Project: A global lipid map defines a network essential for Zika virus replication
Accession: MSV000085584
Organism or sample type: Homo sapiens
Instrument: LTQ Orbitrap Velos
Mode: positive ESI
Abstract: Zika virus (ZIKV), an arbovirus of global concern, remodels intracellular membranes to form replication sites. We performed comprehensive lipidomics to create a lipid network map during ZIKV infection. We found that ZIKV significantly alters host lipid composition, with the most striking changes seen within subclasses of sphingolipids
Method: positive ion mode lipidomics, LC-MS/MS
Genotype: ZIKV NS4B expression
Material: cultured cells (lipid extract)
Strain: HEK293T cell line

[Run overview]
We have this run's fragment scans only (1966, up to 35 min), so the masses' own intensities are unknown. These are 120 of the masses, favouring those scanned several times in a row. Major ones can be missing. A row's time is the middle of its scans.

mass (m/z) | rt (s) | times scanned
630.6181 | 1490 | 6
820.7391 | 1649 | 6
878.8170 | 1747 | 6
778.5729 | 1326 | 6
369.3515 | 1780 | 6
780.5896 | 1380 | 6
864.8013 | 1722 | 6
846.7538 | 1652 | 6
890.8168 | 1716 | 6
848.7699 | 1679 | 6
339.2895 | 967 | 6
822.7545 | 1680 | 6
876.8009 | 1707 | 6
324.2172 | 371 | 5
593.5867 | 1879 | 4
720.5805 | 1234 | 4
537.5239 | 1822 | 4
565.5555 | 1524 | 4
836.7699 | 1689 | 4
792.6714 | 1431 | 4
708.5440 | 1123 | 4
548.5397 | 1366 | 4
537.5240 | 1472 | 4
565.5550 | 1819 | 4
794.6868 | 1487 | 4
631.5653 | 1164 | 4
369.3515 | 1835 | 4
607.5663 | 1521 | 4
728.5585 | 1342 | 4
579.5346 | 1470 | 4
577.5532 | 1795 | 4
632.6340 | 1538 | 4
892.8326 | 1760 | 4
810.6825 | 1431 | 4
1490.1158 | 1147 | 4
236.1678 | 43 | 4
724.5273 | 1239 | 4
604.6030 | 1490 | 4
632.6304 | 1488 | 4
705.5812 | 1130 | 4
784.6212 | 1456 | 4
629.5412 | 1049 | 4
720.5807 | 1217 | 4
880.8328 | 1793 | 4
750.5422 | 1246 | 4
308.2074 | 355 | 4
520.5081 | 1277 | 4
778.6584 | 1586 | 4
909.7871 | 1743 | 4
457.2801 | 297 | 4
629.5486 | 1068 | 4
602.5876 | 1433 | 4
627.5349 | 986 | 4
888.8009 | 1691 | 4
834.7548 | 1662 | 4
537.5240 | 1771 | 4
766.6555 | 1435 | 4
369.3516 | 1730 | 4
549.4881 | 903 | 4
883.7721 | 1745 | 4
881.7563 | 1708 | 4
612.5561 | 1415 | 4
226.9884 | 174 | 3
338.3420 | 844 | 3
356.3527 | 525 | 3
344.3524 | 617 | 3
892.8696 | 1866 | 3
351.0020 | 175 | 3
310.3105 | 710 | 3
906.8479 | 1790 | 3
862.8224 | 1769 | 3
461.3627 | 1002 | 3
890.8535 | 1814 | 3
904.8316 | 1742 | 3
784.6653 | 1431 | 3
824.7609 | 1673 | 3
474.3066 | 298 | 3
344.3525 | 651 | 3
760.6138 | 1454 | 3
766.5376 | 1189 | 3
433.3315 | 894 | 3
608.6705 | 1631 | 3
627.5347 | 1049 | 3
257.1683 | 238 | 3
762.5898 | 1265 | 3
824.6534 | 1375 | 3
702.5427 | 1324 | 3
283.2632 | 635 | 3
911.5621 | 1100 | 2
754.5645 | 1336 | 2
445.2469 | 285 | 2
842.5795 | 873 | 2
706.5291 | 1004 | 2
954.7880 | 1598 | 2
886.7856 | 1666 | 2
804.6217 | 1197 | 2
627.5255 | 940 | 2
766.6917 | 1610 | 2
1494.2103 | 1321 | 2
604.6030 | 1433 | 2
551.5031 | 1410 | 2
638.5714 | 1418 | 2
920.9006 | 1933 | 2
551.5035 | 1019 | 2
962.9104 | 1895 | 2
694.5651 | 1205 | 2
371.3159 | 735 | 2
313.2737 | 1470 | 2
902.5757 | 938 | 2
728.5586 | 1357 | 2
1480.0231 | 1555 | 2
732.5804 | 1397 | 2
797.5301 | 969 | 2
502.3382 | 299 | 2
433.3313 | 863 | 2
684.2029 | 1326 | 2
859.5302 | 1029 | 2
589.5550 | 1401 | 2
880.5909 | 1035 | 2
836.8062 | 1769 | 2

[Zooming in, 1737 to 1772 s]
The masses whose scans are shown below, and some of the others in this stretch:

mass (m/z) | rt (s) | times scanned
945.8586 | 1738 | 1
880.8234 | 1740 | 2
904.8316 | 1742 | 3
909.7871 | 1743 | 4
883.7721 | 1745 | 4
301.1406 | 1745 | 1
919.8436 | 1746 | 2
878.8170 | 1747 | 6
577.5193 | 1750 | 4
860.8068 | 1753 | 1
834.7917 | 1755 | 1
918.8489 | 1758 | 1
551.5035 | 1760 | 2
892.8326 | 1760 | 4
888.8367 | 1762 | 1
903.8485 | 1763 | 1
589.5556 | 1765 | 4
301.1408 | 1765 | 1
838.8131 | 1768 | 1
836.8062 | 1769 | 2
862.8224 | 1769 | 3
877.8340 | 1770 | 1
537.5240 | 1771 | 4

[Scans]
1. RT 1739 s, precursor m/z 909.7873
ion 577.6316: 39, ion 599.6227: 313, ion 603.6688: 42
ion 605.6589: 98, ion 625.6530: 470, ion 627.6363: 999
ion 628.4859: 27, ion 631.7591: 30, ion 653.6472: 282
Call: Ion formula C57H106NaO6+; adduct and structure open. This scan alone may not settle the call.

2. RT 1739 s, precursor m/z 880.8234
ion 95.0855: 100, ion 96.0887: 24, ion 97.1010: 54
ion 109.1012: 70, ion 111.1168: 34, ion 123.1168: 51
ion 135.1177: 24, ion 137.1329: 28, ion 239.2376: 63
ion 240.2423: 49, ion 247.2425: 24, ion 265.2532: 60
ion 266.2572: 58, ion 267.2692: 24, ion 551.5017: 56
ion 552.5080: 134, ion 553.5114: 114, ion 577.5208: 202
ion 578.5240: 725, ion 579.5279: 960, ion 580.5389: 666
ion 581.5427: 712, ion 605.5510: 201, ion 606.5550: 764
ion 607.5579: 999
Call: Best ion formula, uncertain: C55H108NO6+. What was isolated is the M+2 isotope of that ion.

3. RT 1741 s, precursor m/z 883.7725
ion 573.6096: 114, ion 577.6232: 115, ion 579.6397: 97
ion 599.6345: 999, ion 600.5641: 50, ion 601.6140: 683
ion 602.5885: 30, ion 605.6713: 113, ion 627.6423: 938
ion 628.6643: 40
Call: Ion formula C55H104NaO6+; adduct and structure open. This scan alone may not settle the call.

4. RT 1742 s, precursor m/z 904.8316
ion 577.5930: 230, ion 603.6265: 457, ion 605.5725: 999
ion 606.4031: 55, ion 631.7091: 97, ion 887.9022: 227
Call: Best ion formula, uncertain: C57H110NO6+. This scan alone may not settle the call.
Peak assignments: 577.5930 C39H77O2+

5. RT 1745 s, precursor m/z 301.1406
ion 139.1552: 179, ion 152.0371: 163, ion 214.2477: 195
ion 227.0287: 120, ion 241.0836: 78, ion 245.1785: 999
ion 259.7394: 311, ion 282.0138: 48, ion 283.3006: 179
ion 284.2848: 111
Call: Best ion formula, uncertain: C16H22NaO4+. This scan alone may not settle the call. Much of the strong signal is not assigned to this ion.

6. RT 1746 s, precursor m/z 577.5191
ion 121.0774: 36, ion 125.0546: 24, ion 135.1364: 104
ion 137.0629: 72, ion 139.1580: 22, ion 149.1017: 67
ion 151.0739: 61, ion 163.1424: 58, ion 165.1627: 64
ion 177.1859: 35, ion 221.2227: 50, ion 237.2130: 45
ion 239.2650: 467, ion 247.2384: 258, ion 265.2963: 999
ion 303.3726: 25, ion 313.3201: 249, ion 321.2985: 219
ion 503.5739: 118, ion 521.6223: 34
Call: Ion formula C37H69O4+; adduct and structure open. This scan alone may not settle the call. Much of the strong signal is not assigned to this ion.

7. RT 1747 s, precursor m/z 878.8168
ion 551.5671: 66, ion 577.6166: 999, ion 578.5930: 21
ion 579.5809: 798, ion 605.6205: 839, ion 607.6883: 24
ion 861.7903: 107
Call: Ion formula C55H108NO6+; adduct and structure open. This scan alone may not settle the call.

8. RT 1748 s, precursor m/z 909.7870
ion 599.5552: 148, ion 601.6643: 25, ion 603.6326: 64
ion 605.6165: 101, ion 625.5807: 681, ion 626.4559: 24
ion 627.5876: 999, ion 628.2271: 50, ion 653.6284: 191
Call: Ion formula C57H106NaO6+; adduct and structure open. This scan alone may not settle the call.

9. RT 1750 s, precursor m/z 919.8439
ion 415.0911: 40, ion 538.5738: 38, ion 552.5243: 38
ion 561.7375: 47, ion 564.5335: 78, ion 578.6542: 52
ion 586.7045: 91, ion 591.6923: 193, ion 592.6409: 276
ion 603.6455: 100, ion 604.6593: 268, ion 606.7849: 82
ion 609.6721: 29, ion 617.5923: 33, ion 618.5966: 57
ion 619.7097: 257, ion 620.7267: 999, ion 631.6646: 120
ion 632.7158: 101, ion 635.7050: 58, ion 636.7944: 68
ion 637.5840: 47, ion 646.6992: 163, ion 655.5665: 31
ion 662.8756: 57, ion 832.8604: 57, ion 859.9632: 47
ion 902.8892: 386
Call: Best ion formula, uncertain: C57H111N2O6+. This ion alone may not settle the call.

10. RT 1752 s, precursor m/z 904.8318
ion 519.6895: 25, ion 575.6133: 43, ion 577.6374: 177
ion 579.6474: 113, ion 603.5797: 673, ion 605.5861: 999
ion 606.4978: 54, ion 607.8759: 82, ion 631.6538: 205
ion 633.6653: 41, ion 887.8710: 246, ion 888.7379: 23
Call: Best ion formula, uncertain: C57H110NO6+. This scan alone may not settle the call.

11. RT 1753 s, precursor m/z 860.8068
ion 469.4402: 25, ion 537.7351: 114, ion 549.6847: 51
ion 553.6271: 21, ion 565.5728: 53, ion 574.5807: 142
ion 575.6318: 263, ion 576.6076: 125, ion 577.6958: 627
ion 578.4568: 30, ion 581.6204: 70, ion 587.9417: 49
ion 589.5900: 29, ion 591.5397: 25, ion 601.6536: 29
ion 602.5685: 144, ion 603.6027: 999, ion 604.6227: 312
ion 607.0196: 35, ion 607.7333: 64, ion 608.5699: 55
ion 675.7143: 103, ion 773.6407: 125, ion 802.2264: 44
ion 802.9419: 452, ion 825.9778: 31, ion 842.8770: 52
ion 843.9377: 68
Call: Best ion formula, uncertain: C55H106NO5+. This scan alone may not settle the call.

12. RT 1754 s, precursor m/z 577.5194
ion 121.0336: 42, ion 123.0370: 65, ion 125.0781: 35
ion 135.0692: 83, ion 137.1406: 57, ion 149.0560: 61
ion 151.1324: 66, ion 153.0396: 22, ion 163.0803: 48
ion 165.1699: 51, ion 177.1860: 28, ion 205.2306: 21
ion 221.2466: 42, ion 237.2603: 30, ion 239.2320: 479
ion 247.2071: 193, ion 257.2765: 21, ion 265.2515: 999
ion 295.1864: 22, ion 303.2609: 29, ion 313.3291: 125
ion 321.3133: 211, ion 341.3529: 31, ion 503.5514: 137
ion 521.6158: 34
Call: Best ion formula, uncertain: C37H69O4+.

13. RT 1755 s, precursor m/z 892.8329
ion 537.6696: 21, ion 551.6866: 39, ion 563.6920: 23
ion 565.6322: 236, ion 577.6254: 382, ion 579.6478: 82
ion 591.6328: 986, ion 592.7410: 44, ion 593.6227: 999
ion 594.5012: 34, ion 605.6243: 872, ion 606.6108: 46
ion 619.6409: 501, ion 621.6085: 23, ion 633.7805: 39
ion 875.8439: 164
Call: Best ion formula, uncertain: C56H110NO6+.
Peak assignments: 593.6227 C40H81O2+; 605.6243 C41H81O2+; 619.6409 C42H83O2+

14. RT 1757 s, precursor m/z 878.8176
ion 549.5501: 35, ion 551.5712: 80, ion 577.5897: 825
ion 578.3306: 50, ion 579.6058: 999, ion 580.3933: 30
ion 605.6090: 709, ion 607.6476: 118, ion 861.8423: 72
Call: Ion formula C55H108NO6+; adduct and structure open. This scan alone may not settle the call.

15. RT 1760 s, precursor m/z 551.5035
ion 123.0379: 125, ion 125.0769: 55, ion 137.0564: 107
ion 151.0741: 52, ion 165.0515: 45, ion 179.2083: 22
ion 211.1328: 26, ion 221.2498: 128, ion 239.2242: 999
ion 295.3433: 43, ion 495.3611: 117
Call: Ion formula C35H67O4+; adduct and structure open. This scan alone may not settle the call.

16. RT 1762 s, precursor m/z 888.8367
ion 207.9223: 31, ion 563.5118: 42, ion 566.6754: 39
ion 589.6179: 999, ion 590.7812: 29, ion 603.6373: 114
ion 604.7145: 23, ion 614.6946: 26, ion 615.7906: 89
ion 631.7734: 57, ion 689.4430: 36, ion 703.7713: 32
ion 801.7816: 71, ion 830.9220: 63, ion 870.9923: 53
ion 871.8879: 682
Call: Best ion formula, uncertain: C57H110NO5+.

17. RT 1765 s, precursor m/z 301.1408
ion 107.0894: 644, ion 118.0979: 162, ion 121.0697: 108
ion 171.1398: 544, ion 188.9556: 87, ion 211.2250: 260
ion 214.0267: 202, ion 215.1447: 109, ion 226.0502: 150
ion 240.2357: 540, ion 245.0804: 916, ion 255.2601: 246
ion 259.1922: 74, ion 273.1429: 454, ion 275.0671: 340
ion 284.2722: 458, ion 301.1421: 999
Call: Best ion formula, uncertain: C16H22NaO4+. This scan alone may not settle the call.

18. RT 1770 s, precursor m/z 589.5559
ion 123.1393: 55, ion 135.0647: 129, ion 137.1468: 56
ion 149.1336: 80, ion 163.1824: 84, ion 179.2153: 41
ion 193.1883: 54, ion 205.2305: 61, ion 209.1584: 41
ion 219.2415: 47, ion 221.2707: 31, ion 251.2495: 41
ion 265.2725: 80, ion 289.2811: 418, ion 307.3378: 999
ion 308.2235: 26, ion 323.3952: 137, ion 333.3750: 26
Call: Best ion formula, uncertain: C39H73O3+.

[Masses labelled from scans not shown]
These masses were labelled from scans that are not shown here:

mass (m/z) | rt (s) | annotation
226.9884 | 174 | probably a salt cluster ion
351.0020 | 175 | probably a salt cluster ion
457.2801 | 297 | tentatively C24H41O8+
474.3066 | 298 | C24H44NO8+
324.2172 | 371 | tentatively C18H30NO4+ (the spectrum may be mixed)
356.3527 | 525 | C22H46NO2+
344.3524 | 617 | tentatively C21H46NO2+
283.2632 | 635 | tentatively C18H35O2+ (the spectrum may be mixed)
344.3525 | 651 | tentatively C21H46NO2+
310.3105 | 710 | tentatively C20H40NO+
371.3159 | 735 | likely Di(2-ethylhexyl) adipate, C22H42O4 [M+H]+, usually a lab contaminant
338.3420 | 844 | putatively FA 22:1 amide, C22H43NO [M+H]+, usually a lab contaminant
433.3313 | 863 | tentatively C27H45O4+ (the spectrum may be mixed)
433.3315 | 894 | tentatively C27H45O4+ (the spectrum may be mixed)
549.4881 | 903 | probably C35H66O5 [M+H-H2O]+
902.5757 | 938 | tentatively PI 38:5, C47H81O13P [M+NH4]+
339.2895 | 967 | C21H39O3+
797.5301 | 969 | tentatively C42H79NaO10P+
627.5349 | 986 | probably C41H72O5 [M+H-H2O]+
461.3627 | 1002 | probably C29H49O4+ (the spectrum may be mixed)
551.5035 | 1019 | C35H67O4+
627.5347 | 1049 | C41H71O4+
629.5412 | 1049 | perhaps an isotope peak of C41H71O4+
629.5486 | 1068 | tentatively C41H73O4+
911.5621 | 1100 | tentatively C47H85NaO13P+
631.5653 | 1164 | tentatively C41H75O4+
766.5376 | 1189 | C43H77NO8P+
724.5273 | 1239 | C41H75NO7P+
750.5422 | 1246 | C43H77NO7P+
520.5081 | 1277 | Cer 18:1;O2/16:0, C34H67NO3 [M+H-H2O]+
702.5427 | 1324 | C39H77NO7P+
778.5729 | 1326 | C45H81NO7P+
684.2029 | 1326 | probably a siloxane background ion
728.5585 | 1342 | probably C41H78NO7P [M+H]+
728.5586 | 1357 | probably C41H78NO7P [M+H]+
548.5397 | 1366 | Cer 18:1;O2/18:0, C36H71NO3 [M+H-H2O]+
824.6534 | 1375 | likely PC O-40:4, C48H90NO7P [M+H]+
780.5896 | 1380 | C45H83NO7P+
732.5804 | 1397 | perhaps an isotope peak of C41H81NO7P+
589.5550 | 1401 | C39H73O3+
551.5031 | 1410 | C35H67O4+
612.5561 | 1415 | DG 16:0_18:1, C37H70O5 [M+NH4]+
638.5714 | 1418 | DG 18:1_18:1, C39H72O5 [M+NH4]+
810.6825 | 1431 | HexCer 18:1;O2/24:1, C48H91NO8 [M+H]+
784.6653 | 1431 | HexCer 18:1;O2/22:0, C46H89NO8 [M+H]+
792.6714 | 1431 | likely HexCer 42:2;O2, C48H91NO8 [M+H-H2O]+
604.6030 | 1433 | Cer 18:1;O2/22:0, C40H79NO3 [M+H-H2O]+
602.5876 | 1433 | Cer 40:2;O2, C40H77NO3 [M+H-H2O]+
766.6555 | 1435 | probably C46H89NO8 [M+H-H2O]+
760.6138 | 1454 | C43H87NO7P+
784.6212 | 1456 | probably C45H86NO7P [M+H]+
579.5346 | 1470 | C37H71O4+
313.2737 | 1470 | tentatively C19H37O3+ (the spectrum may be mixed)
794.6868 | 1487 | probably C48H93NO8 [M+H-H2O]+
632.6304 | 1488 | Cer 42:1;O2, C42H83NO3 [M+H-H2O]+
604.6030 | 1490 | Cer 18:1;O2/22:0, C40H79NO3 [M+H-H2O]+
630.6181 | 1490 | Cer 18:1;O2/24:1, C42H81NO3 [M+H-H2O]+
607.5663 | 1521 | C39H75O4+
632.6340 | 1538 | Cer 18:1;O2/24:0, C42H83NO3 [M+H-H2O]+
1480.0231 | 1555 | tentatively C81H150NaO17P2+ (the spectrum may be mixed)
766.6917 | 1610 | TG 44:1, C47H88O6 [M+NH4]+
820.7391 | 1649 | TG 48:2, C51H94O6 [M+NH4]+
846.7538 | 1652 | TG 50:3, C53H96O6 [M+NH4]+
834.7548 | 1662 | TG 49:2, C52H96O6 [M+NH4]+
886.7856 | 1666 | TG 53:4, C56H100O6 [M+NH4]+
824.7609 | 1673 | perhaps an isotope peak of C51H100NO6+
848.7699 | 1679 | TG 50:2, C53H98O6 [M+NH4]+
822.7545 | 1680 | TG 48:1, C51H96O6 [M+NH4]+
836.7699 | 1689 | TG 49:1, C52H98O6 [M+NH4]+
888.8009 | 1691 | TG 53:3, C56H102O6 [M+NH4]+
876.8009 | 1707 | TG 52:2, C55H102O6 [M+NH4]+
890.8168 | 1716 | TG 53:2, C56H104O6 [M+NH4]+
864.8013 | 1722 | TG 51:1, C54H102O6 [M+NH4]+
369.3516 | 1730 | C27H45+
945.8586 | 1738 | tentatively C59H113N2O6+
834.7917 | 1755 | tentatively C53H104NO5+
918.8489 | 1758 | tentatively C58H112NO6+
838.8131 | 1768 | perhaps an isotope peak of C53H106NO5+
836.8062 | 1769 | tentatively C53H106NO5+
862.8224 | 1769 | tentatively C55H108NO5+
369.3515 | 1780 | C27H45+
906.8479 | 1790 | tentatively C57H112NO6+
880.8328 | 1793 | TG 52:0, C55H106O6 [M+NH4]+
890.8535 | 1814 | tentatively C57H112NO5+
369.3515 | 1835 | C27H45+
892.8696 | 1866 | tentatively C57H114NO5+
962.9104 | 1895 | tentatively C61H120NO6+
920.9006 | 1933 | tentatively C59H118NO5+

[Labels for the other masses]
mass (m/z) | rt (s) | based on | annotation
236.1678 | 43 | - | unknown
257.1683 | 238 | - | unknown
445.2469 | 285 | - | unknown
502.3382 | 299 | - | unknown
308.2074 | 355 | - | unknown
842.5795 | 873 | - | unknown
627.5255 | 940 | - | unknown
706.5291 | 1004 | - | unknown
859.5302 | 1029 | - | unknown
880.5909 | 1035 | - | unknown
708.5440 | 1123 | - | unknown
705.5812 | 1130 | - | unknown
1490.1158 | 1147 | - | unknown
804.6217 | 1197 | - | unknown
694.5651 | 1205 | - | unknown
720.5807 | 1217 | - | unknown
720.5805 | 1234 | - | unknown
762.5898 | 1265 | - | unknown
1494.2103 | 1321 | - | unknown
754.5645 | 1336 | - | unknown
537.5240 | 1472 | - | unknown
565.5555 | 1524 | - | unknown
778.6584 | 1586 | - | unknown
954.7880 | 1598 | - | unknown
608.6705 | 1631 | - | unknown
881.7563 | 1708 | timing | probably [M+Na]+ of the molecule that gives 876.8009 (TG 52:2)
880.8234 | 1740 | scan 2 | perhaps an isotope peak of C55H108NO6+
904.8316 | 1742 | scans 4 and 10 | tentatively C57H110NO6+
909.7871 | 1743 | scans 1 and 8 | probably C57H106NaO6+
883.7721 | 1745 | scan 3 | probably C55H104NaO6+
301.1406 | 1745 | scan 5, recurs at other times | tentatively C16H22NaO4+ (the spectrum may be mixed) (perhaps background, or a peak's tail)
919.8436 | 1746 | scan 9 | tentatively C57H111N2O6+
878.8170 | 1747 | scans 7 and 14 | probably C55H108NO6+
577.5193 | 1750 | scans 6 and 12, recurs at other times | probably C37H69O4+ (the spectrum may be mixed) (perhaps background, or a peak's tail)
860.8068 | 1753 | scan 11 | tentatively C55H106NO5+
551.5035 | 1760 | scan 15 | probably C35H67O4+
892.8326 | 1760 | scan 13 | tentatively C56H110NO6+
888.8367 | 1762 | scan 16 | tentatively C57H110NO5+
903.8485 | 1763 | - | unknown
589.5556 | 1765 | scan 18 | tentatively C39H73O3+
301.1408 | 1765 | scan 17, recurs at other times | tentatively C16H22NaO4+ (perhaps background, or a peak's tail)
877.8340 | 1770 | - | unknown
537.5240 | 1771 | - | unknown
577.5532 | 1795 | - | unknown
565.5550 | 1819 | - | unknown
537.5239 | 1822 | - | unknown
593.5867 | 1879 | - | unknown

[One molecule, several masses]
- At 1707 s, 2 masses probably come from one molecule, TG 52:2 (C55H102O6): 876.8009 [M+NH4]+ and 881.7563 [M+Na]+.